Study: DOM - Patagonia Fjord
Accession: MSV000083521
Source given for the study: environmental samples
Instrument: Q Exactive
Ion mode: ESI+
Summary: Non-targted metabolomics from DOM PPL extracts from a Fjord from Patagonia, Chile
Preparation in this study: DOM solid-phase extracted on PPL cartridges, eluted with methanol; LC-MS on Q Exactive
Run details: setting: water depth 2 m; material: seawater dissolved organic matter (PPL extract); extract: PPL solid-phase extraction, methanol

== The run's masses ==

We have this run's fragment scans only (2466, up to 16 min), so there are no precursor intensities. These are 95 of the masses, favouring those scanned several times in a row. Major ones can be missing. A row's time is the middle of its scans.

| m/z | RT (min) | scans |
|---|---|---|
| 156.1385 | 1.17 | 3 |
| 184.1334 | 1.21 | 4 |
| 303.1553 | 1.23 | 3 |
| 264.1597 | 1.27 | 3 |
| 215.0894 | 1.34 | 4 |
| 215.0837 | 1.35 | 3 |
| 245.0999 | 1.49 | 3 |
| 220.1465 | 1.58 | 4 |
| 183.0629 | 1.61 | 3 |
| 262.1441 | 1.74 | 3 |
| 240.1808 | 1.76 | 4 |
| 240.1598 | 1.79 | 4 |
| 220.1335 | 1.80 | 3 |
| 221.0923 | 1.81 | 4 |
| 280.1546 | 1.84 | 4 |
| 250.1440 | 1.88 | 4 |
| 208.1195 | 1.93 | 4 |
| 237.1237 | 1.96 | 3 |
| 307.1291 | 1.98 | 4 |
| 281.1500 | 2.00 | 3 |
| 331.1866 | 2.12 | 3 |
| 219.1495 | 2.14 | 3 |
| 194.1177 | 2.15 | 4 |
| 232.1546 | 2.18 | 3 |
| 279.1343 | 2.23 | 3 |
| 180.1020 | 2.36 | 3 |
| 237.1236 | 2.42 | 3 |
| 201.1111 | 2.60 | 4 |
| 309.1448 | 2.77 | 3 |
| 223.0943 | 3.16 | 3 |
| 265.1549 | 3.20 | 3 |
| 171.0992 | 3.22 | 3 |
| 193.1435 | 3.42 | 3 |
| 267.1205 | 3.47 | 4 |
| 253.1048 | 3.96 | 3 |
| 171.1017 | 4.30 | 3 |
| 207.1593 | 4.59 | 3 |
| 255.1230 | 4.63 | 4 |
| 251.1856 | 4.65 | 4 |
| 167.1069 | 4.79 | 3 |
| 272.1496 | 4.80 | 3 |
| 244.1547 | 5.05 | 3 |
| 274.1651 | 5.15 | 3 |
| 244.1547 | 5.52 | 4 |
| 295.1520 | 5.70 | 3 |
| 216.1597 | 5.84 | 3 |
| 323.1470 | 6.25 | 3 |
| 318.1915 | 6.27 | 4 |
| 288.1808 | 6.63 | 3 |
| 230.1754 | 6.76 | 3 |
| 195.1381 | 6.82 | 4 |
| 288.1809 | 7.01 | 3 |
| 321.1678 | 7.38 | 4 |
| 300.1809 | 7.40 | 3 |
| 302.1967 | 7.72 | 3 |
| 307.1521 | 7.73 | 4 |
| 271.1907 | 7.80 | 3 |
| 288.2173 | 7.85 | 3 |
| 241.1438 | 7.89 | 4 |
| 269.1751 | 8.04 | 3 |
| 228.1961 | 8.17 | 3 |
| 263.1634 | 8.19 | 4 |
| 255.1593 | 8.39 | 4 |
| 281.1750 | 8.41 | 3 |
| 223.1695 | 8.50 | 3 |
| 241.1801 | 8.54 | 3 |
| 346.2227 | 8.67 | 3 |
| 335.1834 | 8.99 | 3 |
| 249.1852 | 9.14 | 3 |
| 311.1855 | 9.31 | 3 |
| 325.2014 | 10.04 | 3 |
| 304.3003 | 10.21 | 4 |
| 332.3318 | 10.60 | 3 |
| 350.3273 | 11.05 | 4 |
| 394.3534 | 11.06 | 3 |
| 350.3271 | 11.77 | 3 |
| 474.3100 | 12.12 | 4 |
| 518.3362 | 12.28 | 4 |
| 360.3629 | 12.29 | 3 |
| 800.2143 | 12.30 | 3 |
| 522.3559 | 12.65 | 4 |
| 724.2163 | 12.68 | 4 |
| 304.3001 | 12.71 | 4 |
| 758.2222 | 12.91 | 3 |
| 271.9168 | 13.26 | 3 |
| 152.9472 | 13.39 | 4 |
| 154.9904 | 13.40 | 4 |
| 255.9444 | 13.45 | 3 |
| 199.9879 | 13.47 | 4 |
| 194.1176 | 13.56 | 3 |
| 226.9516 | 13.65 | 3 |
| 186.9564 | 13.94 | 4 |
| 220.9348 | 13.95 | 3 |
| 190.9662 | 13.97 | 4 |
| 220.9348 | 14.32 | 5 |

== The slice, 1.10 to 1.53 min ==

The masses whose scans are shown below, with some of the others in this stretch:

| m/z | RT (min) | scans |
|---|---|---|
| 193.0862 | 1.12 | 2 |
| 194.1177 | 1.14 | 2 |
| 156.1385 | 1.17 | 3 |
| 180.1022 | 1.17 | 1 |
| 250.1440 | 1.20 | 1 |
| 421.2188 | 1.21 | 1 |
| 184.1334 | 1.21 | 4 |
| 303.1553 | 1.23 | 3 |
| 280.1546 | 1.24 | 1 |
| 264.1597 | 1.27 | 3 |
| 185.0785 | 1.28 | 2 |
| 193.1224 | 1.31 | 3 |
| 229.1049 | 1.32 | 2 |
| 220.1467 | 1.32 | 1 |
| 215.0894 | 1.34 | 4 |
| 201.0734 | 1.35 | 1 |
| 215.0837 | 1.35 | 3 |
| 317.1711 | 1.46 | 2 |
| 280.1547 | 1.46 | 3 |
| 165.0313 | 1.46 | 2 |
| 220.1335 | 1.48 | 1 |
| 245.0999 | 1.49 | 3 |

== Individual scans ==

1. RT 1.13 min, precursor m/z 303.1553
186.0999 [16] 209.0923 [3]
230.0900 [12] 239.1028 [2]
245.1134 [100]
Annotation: C13H23N2O6+; most likely C13H22N2O6 as [M+H]+. No structure assigned. (p = 0.97).
Peaks:
- 245.1134: C10H17N2O5+ loss of C3H6O
- 230.0900: C9H14N2O5+•
Chance of each structure for C13H22N2O6 [M+H]+:
- Palythinol, COC1=C(NCC(=O)O)CC(O)(CO)CC1=NC(C)CO (0.45)
- COC1=C(NCC(C)O)CC(O)(CO)CC1=NCC(=O)O (0.10)
- something else (0.45)

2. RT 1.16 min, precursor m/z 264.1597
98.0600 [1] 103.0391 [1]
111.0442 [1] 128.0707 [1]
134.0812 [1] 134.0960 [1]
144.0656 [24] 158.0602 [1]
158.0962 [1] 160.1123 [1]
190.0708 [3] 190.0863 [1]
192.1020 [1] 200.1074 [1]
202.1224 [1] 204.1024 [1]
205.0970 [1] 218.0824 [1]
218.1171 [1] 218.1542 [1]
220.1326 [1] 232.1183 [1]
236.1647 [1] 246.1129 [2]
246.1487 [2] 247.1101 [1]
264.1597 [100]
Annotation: Ion formula C15H22NO3+; adduct and structure open. (p = 0.94).
Peaks:
- 264.1597: precursor
- 246.1487: C15H20NO2+ loss of H2O
- 218.1171: C13H16NO2+ loss of C2H6O
- 204.1024: C12H14NO2+ loss of C3H8O
- 144.0656: C6H10NO3+
- 134.0812: C5H12NO3+

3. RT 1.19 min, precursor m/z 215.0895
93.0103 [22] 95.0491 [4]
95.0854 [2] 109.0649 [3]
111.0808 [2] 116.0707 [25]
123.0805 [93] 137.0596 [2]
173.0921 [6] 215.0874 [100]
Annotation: Small ions: 173.0921 C7H13N2O3+. No confident formula. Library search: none.

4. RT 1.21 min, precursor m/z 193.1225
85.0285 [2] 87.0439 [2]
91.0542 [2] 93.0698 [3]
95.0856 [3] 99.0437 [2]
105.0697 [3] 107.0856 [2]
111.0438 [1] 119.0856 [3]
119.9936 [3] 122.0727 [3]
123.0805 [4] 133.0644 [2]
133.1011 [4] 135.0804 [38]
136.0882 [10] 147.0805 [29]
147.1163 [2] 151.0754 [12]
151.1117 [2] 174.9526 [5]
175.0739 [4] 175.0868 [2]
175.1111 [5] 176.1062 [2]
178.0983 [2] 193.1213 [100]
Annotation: Ion formula C12H17O2+; adduct and structure open. (p = 0.99).
Peaks:
- 193.1213: precursor
- 175.1111: C12H15O+ loss of H2O
- 151.1117: C10H15O+ loss of C2H2O
- 151.0754: C9H11O2+ loss of C3H6
- 147.1163: C11H15+ loss of CH2O2
- 147.0805: C10H11O+ loss of C2H6O
- 136.0882: C9H12O+•
- 135.0804: C9H11O+ loss of C3H6O
- 133.1011: C10H13+ loss of C2H4O2
- 133.0644: C9H9O+ loss of C3H8O
- 119.0856: C9H11+ loss of C3H6O2
- 107.0856: C8H11+ loss of C4H6O2
- 105.0697: C8H9+ loss of C4H8O2
- 99.0437: C5H7O2+ loss of C7H10
- 95.0856: C7H11+ loss of C5H6O2
- 93.0698: C7H9+
- 91.0542: C7H7+
- 87.0439: C4H7O2+
- 85.0285: C4H5O2+

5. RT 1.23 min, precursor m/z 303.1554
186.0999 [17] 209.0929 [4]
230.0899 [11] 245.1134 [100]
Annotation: C13H23N2O6+; most likely C13H22N2O6 as [M+H]+. No structure assigned. (p = 0.97).
Peaks:
- 245.1134: C10H17N2O5+ loss of C3H6O
- 230.0899: C9H14N2O5+•
Chance of each structure for C13H22N2O6 [M+H]+:
- Palythinol, COC1=C(NCC(=O)O)CC(O)(CO)CC1=NC(C)CO (0.45)
- COC1=C(NCC(C)O)CC(O)(CO)CC1=NCC(=O)O (0.10)
- something else (0.45)

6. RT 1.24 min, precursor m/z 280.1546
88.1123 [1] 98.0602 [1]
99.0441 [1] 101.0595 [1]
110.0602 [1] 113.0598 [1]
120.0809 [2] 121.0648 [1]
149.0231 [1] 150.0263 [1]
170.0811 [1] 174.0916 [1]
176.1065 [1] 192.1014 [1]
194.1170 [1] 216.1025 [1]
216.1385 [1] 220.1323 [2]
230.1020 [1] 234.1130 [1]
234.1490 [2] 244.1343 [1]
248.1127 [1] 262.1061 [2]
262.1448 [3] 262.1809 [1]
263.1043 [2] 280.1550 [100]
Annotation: Ion formula C15H22NO4+; adduct and structure open. (p = 0.98).
Peaks:
- 280.1550: precursor
- 262.1448: C15H20NO3+ loss of H2O
- 244.1343: C15H18NO2+ loss of 2 H2O
- 234.1490: C14H20NO2+ loss of CH2O2
- 234.1130: C13H16NO3+ loss of C2H6O
- 216.1385: C14H18NO+ loss of CH2O2 + H2O
- 216.1025: C13H14NO2+
- 194.1170: C11H16NO2+ loss of C4H6O2
- 192.1014: C11H14NO2+ loss of C4H8O2
- 176.1065: C11H14NO+
- 174.0916: C11H12NO+
- 170.0811: C8H12NO3+
- 149.0231: C8H5O3+
- 121.0648: C8H9O+
- 120.0809: C8H10N+
- 113.0598: C6H9O2+
- 110.0602: C6H8NO+
- 101.0595: C5H9O2+
- 99.0441: C5H7O2+
- 98.0602: C5H8NO+
- 88.1123: C5H14N+

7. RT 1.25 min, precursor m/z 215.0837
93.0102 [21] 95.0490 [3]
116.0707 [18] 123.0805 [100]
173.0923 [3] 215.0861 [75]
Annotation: Small ions: 116.0707 C5H10NO2+. No confident formula. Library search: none.

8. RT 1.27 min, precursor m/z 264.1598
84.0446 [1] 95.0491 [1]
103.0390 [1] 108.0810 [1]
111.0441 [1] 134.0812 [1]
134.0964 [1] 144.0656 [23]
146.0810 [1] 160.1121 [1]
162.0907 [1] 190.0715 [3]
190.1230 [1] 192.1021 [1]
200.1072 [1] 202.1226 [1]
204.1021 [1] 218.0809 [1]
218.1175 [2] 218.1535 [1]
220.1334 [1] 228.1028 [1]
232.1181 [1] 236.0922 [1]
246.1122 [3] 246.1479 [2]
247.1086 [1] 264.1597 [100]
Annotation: Ion formula C15H22NO3+; adduct and structure open. (p = 0.94).
Peaks:
- 264.1597: precursor
- 218.1175: C13H16NO2+ loss of C2H6O
- 204.1021: C12H14NO2+ loss of C3H8O
- 144.0656: C6H10NO3+
- 134.0812: C5H12NO3+

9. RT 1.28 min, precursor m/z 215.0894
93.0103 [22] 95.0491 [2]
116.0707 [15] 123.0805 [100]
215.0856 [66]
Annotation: No confident formula. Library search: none.

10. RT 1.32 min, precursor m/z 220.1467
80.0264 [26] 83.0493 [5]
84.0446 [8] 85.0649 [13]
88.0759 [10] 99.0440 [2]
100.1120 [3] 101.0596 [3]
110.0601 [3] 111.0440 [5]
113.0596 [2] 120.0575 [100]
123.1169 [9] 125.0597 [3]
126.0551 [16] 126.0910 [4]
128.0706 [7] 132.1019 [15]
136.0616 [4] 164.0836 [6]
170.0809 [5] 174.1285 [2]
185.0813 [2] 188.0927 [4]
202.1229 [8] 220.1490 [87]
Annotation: Small ions: 88.0759 C4H10NO+, 85.0649 C5H9O+. No confident formula. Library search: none.

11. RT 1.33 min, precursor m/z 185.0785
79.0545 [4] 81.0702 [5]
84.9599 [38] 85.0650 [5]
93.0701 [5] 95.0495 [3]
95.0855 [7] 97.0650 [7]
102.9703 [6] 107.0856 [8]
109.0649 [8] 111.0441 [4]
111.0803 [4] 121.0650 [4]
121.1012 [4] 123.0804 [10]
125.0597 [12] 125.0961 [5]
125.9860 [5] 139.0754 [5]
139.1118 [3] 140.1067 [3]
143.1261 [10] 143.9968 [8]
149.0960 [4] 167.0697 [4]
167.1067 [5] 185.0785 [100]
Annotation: Small ions: 111.0441 C6H7O2+, 85.0650 C5H9O+. No confident formula. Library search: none.

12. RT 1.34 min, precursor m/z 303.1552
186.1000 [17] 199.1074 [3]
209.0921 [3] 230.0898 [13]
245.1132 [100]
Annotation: C13H23N2O6+; most likely C13H22N2O6 as [M+H]+. No structure assigned. (p = 0.97).
Peaks:
- 245.1132: C10H17N2O5+ loss of C3H6O
- 230.0898: C9H14N2O5+•
Chance of each structure for C13H22N2O6 [M+H]+:
- Palythinol, COC1=C(NCC(=O)O)CC(O)(CO)CC1=NC(C)CO (0.45)
- COC1=C(NCC(C)O)CC(O)(CO)CC1=NCC(=O)O (0.10)
- something else (0.45)

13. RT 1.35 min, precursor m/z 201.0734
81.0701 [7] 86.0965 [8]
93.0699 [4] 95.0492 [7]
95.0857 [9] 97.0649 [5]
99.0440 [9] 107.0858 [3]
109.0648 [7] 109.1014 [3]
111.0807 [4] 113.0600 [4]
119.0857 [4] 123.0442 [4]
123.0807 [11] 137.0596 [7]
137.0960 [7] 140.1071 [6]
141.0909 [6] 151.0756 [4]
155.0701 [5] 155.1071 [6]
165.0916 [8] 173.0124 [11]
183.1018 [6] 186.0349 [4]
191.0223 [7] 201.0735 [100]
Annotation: No confident formula. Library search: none.

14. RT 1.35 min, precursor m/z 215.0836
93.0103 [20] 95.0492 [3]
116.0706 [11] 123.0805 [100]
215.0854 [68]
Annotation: Small ions: 116.0706 C5H10NO2+. No confident formula. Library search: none.

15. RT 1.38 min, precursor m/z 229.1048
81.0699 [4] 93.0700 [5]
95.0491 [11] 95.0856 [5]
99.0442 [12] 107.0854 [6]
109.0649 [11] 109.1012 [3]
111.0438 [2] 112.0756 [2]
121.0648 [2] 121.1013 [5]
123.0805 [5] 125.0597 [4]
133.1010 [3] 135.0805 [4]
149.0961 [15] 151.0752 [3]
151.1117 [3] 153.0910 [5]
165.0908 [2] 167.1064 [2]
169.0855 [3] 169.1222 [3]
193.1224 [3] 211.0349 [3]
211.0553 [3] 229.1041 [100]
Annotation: Ion formula probably C9H18NaO5+. Another ion of the same compound would help confirm this. (p = 0.85).
Peaks:
- 229.1041: precursor
- 169.0855: C9H13O3+
- 153.0910: C9H13O2+
- 151.0752: C9H11O2+
- 135.0805: C9H11O+
- 125.0597: C7H9O2+
- 121.0648: C8H9O+
- 111.0438: C6H7O2+
- 109.1012: C8H13+
- 109.0649: C7H9O+
- 107.0854: C8H11+
- 99.0442: C5H7O2+
- 95.0856: C7H11+
- 95.0491: C6H7O+
- 93.0700: C7H9+
- 81.0699: C6H9+

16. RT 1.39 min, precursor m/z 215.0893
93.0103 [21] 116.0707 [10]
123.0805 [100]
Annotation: No confident formula. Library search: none.

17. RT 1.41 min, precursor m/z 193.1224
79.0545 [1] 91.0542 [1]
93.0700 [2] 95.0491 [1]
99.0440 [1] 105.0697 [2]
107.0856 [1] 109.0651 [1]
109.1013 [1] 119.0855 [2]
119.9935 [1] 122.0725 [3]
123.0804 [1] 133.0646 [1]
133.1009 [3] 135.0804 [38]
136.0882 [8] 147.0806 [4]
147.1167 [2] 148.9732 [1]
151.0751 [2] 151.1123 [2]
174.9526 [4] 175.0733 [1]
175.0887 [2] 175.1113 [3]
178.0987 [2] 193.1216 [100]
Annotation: Ion formula C12H17O2+; adduct and structure open. (p = 0.99).
Peaks:
- 193.1216: precursor
- 175.1113: C12H15O+ loss of H2O
- 151.1123: C10H15O+ loss of C2H2O
- 151.0751: C9H11O2+ loss of C3H6
- 147.1167: C11H15+ loss of CH2O2
- 147.0806: C10H11O+ loss of C2H6O
- 136.0882: C9H12O+•
- 135.0804: C9H11O+ loss of C3H6O
- 133.1009: C10H13+ loss of C2H4O2
- 119.0855: C9H11+ loss of C3H6O2
- 105.0697: C8H9+ loss of C4H8O2
- 93.0700: C7H9+

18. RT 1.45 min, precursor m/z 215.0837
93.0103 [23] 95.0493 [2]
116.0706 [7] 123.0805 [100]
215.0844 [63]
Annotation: Small ions: 116.0706 C5H10NO2+. Tentative formulas, best first: C11H16ClO2+, score 0.15. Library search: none.

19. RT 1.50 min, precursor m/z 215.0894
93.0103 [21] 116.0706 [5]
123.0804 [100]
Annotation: Tentative formulas, best first: C8H16NaO5+, score 0.17. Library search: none.

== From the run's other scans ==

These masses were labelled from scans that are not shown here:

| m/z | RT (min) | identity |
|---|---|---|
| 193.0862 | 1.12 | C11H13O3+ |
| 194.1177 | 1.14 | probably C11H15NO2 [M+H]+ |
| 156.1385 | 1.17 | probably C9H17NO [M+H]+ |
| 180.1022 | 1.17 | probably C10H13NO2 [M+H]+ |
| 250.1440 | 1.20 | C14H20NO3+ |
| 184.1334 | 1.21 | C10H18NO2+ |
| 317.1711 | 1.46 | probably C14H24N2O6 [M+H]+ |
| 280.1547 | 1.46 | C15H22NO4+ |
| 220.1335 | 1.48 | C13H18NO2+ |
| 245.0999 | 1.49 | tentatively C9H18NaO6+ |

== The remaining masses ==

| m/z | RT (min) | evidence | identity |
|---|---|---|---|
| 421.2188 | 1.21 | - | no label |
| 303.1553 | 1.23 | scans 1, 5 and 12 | probably C13H22N2O6 [M+H]+ |
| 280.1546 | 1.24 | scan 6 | C15H22NO4+ |
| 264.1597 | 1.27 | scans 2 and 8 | C15H22NO3+ |
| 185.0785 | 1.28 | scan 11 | no label |
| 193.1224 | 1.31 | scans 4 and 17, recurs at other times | C12H17O2+ (perhaps background, or a peak's tail) |
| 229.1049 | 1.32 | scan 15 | tentatively C9H18NaO5+ |
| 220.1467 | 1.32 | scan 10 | no label |
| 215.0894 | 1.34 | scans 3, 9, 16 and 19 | no label |
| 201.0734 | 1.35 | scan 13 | no label |
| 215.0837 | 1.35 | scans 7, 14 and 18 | no label |
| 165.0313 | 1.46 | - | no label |